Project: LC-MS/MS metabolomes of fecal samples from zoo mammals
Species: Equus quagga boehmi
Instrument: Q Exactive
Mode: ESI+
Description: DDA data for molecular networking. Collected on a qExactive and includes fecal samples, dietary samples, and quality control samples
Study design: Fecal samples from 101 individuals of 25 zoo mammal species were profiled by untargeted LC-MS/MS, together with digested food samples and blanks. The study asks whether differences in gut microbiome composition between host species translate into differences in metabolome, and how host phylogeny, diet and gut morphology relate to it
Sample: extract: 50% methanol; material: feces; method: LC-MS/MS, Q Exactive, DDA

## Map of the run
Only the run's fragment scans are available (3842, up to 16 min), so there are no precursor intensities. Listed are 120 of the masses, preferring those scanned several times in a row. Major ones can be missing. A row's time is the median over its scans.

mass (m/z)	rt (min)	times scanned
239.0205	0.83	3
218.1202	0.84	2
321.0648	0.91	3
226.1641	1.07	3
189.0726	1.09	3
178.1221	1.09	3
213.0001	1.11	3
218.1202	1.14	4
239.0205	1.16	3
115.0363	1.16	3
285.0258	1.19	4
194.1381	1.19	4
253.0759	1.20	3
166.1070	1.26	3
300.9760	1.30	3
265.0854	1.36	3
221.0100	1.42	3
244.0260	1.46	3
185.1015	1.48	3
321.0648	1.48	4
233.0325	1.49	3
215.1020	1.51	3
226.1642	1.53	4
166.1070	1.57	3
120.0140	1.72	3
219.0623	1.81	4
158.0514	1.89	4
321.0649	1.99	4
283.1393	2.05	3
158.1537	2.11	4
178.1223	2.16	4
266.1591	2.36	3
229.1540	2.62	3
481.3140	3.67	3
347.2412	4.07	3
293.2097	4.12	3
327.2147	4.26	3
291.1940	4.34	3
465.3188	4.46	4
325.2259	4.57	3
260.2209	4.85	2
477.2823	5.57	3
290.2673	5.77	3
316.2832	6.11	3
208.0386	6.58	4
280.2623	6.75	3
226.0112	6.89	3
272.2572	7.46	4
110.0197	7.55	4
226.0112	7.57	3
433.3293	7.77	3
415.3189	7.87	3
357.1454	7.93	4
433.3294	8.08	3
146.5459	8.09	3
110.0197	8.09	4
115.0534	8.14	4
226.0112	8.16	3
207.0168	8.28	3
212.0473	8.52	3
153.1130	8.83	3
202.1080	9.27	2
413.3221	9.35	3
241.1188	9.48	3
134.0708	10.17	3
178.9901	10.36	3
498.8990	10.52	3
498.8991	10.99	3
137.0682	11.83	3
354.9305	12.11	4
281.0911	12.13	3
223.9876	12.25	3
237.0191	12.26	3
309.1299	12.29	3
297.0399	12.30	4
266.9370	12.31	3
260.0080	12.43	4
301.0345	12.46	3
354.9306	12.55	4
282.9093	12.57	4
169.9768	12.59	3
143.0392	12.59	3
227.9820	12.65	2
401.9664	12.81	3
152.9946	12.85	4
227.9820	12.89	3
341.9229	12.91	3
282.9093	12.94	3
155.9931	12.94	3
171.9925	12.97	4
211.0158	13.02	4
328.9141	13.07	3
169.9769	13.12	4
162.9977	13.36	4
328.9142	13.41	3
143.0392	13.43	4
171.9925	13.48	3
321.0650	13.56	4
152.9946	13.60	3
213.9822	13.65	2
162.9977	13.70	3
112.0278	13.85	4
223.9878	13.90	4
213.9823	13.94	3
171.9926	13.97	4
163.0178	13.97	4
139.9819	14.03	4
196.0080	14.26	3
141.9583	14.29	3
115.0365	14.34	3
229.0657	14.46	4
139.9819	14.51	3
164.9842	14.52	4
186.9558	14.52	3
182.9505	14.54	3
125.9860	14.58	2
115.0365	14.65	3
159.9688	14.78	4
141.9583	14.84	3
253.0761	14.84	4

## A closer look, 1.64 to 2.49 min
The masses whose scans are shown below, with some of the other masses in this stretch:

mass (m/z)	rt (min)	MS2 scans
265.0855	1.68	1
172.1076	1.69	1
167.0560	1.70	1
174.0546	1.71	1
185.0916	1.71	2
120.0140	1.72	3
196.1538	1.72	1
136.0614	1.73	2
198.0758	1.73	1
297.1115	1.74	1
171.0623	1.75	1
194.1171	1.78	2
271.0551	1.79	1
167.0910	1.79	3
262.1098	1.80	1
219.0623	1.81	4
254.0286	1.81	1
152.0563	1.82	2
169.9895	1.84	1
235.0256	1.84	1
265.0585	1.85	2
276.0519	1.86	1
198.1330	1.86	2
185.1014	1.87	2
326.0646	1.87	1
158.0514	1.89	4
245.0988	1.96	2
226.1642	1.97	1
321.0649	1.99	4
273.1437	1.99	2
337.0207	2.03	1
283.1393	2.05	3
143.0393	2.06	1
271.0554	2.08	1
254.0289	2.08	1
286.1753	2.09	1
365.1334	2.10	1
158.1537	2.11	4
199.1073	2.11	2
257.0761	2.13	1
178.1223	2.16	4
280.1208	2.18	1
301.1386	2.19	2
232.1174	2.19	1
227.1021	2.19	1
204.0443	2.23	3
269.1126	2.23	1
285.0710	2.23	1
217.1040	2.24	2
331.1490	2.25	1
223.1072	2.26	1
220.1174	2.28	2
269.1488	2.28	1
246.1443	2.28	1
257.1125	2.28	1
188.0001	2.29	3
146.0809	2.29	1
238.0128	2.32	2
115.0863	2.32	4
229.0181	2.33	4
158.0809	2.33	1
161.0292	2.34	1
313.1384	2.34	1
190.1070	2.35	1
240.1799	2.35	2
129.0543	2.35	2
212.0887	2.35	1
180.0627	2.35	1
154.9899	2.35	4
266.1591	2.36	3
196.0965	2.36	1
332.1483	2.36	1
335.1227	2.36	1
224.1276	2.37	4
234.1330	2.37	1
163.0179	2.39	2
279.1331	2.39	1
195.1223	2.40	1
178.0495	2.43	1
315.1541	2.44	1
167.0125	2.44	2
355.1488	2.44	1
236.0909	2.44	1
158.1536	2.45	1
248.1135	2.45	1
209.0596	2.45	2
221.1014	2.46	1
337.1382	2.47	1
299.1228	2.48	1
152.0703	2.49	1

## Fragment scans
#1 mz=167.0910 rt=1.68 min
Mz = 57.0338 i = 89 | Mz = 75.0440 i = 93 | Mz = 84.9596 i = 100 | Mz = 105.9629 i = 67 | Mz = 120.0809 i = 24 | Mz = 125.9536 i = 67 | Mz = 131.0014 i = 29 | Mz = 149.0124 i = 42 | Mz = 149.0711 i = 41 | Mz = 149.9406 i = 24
Small ions: 75.0440 C3H7O2+. No formula scored well. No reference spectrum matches.

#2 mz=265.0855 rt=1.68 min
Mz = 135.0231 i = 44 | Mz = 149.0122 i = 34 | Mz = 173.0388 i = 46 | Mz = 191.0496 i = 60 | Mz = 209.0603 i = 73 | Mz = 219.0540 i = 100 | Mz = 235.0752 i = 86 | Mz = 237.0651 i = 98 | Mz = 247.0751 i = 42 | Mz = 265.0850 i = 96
Likely calcium adduct ion: CaC12H16N3Na+. (p = 0.75)

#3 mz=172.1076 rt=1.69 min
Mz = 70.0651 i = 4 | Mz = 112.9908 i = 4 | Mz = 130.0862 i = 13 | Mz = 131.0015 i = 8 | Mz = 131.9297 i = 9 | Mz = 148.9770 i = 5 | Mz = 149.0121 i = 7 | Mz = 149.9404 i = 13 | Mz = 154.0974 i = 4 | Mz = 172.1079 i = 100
Composition C7H14N3O2+; not identified further. This scan alone may not settle the call.

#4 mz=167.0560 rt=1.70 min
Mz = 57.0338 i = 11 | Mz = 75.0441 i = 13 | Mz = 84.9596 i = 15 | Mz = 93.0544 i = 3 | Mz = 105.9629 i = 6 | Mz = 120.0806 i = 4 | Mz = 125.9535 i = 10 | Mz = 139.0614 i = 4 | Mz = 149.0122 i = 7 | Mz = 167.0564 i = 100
Ion formula probably C6H7N4O2+. This spectrum alone may not be enough to confirm it.

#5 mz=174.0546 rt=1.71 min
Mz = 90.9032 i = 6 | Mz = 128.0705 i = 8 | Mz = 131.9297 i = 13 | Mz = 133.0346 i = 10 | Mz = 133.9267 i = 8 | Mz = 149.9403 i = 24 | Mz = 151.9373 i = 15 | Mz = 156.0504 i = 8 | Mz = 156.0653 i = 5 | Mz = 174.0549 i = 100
No formula scored well. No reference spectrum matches.

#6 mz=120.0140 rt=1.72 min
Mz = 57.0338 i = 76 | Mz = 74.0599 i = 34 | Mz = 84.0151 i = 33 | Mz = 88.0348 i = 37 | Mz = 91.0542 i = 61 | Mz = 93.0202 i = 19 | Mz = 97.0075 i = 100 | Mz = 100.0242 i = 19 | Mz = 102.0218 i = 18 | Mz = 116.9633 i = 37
No formula scored well. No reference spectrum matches.

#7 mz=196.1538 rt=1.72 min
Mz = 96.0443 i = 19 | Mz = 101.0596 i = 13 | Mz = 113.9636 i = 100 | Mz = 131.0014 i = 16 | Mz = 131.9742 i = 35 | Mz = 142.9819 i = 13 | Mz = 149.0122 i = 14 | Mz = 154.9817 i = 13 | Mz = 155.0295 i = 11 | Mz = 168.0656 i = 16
Ion formula probably C8H22NO4+. This spectrum alone may not be enough to confirm it. Some main peaks are unassigned, so the spectrum may be mixed.

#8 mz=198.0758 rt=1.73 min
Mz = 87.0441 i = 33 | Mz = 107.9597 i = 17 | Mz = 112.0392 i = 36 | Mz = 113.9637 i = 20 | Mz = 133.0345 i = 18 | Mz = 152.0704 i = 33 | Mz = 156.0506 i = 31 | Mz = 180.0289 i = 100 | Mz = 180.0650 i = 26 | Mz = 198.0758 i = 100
Ion formula probably C9H12NO4+. This scan alone may not settle the call.

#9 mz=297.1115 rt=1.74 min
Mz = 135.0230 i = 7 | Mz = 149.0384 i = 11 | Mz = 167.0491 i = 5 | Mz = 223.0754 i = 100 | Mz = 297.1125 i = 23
Tentative formulas, best first: C18H17O4+ 0.85. If C18H17O4+: assigned product ions: 223.0754 C15H11O2+, 167.0491 C12H7O+. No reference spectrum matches.

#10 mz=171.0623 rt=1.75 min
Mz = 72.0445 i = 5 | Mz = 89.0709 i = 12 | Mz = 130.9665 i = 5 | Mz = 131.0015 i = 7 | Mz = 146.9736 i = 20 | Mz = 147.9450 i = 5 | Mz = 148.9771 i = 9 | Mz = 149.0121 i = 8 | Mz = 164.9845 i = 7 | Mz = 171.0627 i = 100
Composition C6H12NaO4+; not identified further. This ion alone may not settle the call.

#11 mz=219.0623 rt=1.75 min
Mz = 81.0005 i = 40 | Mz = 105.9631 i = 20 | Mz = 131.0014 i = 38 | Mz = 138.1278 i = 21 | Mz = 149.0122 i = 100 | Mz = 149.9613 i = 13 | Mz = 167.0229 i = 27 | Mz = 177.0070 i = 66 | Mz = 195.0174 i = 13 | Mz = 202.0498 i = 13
No formula scored well. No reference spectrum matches.

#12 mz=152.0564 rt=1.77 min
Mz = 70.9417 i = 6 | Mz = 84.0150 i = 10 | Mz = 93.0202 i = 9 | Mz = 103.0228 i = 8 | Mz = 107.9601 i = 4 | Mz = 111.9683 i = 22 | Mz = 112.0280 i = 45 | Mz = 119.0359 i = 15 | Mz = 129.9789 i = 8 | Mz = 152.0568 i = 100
Reads as inorganic or metal-containing ion. This scan alone may not settle the call. (p = 0.78)

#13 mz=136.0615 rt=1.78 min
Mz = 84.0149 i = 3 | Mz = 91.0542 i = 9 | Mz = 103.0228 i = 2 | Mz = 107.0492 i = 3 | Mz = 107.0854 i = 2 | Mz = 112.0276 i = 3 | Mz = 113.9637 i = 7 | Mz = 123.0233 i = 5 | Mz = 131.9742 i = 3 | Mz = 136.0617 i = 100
Ion formula probably C5H6N5+.

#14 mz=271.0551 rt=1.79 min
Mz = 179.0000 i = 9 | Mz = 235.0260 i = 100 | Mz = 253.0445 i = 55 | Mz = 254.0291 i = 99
Neutral losses: NH3 to 254.0291, H2O to 253.0445. No formula scored well. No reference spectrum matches.

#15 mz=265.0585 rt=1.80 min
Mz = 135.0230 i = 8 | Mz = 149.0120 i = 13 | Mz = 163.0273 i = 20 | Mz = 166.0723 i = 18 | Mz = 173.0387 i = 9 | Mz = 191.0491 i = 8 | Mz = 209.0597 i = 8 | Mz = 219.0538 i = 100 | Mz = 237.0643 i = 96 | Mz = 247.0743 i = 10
Likely calcium adduct ion: CaC8H17O7+. (p = 0.57)

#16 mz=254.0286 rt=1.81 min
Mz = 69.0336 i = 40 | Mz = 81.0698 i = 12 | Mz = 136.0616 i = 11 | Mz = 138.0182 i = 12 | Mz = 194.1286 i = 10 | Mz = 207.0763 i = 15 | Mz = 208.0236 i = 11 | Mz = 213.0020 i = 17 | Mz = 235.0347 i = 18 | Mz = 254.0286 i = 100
Neutral losses: CH2O2 to 208.0236. Small ions: 69.0336 C4H5O+. No formula scored well. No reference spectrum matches.

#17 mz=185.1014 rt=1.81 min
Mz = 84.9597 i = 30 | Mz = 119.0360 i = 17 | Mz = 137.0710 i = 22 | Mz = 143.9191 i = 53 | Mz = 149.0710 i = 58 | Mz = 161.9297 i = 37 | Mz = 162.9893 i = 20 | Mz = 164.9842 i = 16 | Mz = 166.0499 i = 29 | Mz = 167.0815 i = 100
Small ions: 137.0710 C7H9N2O+. No formula scored well. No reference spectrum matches.

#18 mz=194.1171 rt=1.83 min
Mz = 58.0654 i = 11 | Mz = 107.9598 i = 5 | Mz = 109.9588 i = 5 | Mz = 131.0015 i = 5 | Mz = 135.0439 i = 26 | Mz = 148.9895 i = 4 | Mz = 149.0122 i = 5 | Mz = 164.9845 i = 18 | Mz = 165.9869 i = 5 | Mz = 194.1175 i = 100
Ion formula probably C11H16NO2+.

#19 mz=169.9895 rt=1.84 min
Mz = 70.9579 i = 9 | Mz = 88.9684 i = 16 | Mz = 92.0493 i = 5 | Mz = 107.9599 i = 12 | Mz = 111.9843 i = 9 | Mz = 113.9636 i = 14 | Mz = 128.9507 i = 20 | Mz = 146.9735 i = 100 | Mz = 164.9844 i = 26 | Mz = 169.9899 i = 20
Reads as inorganic or metal-containing ion. (p = 0.80)

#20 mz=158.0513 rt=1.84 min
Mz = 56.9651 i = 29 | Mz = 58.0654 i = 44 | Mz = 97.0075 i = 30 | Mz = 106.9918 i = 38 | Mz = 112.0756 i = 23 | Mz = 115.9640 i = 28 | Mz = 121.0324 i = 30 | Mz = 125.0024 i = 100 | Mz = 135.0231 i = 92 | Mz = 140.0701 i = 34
Small ions: 112.0756 C6H10NO+. No formula scored well. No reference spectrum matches.

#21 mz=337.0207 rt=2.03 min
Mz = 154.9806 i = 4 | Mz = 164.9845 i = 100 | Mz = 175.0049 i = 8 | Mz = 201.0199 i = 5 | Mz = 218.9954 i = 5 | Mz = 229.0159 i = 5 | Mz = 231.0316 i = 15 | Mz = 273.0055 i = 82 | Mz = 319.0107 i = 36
Neutral losses: H2O to 319.0107, CH2O2 + H2O to 273.0055. Tentative formulas, best first: C13H10N2O7P+ 0.24. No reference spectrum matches.

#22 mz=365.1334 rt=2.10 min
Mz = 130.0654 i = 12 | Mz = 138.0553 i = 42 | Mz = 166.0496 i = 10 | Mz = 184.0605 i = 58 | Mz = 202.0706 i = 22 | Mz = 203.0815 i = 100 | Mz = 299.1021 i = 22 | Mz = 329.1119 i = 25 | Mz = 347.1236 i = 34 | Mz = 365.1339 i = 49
Ion formula probably C17H21N2O7+. (p = 0.73).
Peak assignments:
  130.0654 C9H8N+
  138.0553 C7H8NO2+
  166.0496 C8H8NO3+
  184.0605 C8H10NO4+
  202.0706 C8H12NO5+
  203.0815 C11H11N2O2+
  299.1021 C16H15N2O4+
  329.1119 C17H17N2O5+ (2 H2O lost)
  347.1236 C17H19N2O6+ (H2O lost)
  365.1339 precursor

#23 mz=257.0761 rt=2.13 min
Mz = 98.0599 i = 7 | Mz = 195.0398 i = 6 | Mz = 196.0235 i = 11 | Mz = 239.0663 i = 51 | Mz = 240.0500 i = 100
Ion formula probably C10H13N2O6+. (p = 0.79).
Peak assignments:
  98.0599 C5H8NO+
  195.0398 C8H7N2O4+ (C2H6O2 lost)
  196.0235 C8H6NO5+ (C2H7NO lost)
  239.0663 C10H11N2O5+ (H2O lost)
  240.0500 C10H10NO6+ (NH3 lost)

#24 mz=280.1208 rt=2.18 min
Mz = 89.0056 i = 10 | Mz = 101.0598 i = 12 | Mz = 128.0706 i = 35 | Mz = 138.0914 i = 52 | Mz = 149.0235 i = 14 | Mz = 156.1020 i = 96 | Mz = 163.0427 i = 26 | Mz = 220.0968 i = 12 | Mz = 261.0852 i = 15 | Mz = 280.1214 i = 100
Tentative formulas, best first: C11H22NO5S+ 0.78. Top candidate: [M+H]+ of C11H21NO5S. If C11H22NO5S+: fragment formulas: 163.0427 C6H11O3S+, 156.1020 C8H14NO2+, 149.0235 C8H5O3+, 138.0914 C8H12NO+, 128.0706 C6H10NO2+, 101.0598 C5H9O2+, 89.0056 C3H5OS+. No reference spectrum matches.

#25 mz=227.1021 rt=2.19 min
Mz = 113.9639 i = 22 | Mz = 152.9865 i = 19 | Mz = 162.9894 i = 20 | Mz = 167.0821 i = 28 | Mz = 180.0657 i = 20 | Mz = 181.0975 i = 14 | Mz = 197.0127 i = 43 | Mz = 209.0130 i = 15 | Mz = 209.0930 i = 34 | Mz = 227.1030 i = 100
Ion formula probably C10H15N2O4+.

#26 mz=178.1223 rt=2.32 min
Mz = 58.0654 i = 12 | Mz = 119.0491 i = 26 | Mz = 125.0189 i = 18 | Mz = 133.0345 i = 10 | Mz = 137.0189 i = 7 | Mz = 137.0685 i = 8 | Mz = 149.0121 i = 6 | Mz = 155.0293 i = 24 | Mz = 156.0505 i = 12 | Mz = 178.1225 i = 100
Ion formula probably C11H16NO+.

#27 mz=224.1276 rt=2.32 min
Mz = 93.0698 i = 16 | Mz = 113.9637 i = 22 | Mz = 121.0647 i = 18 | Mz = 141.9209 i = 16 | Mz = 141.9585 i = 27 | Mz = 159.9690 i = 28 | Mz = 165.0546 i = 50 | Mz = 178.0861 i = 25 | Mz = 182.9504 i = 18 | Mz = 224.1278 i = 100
Composition C12H18NO3+; not identified further. This scan alone may not settle the call.

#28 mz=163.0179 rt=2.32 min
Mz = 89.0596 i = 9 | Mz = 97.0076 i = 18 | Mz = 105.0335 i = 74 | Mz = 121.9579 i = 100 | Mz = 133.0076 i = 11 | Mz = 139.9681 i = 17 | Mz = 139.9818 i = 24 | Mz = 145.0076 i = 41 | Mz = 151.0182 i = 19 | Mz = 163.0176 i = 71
Neutral losses: H2O to 145.0076, CH2O to 133.0076. No formula scored well. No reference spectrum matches.

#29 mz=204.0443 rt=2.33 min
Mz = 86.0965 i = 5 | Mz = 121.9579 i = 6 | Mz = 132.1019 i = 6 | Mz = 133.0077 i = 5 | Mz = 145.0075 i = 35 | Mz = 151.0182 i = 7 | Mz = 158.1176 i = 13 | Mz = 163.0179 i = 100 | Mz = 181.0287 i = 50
No formula scored well. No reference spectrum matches.

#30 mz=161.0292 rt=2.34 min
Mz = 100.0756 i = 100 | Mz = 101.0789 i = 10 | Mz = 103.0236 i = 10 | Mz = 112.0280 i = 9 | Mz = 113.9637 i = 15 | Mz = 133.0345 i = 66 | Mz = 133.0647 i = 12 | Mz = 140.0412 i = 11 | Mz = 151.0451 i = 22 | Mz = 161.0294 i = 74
Neutral losses: CO to 133.0345. No formula scored well. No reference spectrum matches.

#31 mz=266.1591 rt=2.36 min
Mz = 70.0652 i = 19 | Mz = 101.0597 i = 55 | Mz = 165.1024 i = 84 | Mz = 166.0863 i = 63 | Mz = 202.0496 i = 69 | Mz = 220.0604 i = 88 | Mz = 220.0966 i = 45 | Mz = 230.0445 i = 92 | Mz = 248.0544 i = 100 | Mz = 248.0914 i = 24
Small ions: 101.0597 C5H9O2+, 70.0652 C4H8N+. Commonly read as 70.0652 (proline immonium), though other structures fit. No formula scored well. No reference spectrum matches.

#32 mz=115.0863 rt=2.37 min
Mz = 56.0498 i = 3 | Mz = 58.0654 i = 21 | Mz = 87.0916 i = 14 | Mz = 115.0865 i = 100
[M+H]+ of C5H10N2O; best candidate, uncertain: 1,3-Dimethyl-2-imidazolidinone, CN1CCN(C)C1=O. (p = 0.68).
Candidates for C5H10N2O [M+H]+, with the chance of each:
  1,3-Dimethyl-2-imidazolidinone, CN1CCN(C)C1=O, p=68%
  1-methylpiperazin-2-one, CN1CCNCC1=O, p=7%
  not listed, p=25%
Peak assignments:
  56.0498 C3H6N+ (C2H5NO lost)
  58.0654 C3H8N+ (C2H3NO lost)
  87.0916 C4H11N2+ (CO lost)
  115.0865 precursor

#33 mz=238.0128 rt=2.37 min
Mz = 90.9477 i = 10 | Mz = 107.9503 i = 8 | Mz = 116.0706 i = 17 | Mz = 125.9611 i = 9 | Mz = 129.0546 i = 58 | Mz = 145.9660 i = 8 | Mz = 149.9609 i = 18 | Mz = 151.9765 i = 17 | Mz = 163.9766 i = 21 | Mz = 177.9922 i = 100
Reads as inorganic or metal-containing ion. (p = 0.80)

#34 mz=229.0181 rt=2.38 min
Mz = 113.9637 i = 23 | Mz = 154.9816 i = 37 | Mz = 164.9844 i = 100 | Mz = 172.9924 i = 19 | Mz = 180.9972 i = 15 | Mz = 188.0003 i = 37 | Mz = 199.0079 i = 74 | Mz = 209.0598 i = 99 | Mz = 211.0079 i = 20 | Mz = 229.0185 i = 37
Likely iron adduct ion: FeC5H17O4S+. This scan alone may not settle the call. (p = 0.87)

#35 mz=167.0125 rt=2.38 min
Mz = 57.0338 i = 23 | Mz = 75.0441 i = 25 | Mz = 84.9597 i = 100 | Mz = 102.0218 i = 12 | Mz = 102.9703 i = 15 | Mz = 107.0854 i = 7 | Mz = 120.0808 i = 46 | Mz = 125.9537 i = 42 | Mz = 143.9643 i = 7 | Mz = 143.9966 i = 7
Likely calcium adduct ion: CaC5H7N2O2+. This scan alone may not settle the call. (p = 0.84)

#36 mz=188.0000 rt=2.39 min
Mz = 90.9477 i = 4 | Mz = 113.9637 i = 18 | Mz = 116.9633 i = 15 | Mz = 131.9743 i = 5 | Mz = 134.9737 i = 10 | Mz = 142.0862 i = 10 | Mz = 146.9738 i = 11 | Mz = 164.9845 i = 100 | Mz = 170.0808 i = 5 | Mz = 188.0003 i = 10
Reads as inorganic or metal-containing ion. (p = 0.80)

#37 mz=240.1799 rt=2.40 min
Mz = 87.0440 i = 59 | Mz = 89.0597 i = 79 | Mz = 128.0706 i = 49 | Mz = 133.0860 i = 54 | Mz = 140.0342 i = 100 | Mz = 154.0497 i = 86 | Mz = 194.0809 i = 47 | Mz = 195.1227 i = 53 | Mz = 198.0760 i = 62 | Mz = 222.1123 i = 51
Composition C10H26NO5+; not identified further. This scan alone may not settle the call. Some main peaks are unassigned, so the spectrum may be mixed.

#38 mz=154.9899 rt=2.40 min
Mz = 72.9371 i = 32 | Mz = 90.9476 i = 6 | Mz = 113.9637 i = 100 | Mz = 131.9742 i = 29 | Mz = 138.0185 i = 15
Reads as inorganic or metal-containing ion. (p = 0.80)

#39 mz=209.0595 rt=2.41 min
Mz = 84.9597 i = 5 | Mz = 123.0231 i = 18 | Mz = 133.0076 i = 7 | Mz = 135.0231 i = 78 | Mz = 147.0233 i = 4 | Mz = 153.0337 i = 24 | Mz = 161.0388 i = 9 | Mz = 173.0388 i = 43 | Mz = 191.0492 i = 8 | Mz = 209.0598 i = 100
Neutral losses: H2O to 191.0492, 2 H2O to 173.0388. Tentative formulas, best first: C14H9O2+ 0.78. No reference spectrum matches.

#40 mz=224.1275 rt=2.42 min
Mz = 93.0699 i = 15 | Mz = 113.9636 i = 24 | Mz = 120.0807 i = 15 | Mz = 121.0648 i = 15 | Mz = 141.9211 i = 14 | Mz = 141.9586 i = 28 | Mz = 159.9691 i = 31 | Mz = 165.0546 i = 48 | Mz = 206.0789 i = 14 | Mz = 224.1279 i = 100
Ion formula probably C12H18NO3+. This scan alone may not settle the call.

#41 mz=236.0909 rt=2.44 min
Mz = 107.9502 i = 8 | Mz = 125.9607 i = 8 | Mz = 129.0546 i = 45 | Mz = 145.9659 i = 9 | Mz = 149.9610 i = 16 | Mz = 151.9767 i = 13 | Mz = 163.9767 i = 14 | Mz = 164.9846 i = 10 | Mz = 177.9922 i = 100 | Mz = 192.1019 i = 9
Composition C12H14NO4+; not identified further. This ion alone may not settle the call. Some main peaks are unassigned, so the spectrum may be mixed.

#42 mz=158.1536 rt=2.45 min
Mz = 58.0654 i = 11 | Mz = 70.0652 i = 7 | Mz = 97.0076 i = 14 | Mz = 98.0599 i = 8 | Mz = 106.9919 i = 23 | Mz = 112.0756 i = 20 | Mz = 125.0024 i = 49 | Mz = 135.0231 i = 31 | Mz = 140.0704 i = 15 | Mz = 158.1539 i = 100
Ion formula probably C9H20NO+. May be an in-source fragment. Some main peaks are unassigned, so the spectrum may be mixed.

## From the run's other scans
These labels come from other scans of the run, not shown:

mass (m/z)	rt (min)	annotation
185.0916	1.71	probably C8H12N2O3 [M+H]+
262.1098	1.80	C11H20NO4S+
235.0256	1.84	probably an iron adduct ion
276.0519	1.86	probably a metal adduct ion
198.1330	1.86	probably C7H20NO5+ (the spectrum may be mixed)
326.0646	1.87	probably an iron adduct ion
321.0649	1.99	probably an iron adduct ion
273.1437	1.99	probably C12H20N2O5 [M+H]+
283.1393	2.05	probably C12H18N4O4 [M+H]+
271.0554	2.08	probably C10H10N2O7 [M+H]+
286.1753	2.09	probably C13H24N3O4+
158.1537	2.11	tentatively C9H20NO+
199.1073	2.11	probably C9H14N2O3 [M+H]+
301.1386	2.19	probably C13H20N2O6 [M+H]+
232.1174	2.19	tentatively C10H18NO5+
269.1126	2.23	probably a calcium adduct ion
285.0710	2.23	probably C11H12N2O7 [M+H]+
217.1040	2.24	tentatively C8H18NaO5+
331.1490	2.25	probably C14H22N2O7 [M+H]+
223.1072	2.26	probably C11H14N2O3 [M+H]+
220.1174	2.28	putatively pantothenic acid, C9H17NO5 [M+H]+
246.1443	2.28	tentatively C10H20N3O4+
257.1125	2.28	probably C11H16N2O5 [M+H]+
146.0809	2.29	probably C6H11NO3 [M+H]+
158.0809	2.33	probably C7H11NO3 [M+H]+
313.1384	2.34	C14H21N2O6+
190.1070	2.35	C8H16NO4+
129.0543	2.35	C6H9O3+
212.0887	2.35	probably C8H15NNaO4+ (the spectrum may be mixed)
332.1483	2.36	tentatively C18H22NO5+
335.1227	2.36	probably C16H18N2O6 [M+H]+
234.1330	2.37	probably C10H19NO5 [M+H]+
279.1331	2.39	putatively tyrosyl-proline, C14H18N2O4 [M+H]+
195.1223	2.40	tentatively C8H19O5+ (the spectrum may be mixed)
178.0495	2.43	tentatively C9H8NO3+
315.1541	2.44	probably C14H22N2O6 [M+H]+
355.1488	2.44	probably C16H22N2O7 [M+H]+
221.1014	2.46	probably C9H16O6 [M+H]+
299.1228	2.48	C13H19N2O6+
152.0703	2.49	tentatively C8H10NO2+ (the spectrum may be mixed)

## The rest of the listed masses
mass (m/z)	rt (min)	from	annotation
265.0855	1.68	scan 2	probably a calcium adduct ion
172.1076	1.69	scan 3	probably C7H14N3O2+
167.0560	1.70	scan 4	tentatively C6H7N4O2+
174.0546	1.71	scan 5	unlabelled
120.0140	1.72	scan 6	unlabelled
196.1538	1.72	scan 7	tentatively C8H22NO4+ (the spectrum may be mixed)
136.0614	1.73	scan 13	tentatively C5H6N5+
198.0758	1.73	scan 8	tentatively C9H12NO4+
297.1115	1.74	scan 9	unlabelled
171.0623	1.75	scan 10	probably C6H12NaO4+
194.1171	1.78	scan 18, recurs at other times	tentatively C11H16NO2+ (perhaps background, or a peak's tail)
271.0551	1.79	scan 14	unlabelled
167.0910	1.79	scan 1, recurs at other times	unlabelled (perhaps background, or a peak's tail)
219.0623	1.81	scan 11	unlabelled
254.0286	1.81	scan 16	unlabelled
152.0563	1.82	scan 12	probably an inorganic or metal-containing ion
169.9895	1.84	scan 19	probably an inorganic or metal-containing ion
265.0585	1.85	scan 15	probably a calcium adduct ion
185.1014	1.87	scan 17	unlabelled
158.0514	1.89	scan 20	unlabelled
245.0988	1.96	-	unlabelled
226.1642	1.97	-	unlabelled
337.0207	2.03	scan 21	unlabelled
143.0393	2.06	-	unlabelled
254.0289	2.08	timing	probably [M+H-NH3]+ of the molecule that gives 271.0554 (C10H10N2O7)
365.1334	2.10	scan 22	tentatively C17H21N2O7+
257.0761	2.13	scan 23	tentatively C10H13N2O6+
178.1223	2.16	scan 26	tentatively C11H16NO+
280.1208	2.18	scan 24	unlabelled
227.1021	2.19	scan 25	tentatively C10H15N2O4+
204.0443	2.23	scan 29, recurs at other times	unlabelled (perhaps background, or a peak's tail)
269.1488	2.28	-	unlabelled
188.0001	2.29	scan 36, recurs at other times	probably an inorganic or metal-containing ion (perhaps background, or a peak's tail)
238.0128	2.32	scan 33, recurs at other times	probably an inorganic or metal-containing ion (perhaps background, or a peak's tail)
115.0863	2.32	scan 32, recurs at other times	tentatively 1,3-Dimethyl-2-imidazolidinone, C5H10N2O [M+H]+ (perhaps background, or a peak's tail)
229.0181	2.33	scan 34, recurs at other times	probably an iron adduct ion (perhaps background, or a peak's tail)
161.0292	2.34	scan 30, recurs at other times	unlabelled (perhaps background, or a peak's tail)
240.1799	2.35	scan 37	probably C10H26NO5+ (the spectrum may be mixed)
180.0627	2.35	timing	probably [M+Na]+ of the molecule that gives 158.0809 (C7H11NO3)
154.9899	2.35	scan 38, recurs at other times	probably an inorganic or metal-containing ion (perhaps background, or a peak's tail)
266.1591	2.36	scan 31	unlabelled
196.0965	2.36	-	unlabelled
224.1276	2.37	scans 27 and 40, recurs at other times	probably C12H18NO3+ (perhaps background, or a peak's tail)
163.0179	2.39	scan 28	unlabelled
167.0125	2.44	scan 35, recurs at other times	probably a calcium adduct ion (perhaps background, or a peak's tail)
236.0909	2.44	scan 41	probably C12H14NO4+ (the spectrum may be mixed)
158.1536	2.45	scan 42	tentatively C9H20NO+ (the spectrum may be mixed)
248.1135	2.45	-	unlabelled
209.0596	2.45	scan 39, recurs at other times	unlabelled (perhaps background, or a peak's tail)
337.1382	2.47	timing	probably [M+H-H2O]+ of the molecule that gives 355.1488 (C16H22N2O7)

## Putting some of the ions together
- At 2.08 min, 2 masses probably come from one molecule, C10H10N2O7: 271.0554 [M+H]+ and 254.0289 [M+H-NH3]+.
- At 2.33 min, 2 masses probably come from one molecule, C7H11NO3: 158.0809 [M+H]+ and 180.0627 [M+Na]+.
- At 2.44 min, 2 masses probably come from one molecule, C16H22N2O7: 355.1488 [M+H]+ and 337.1382 [M+H-H2O]+.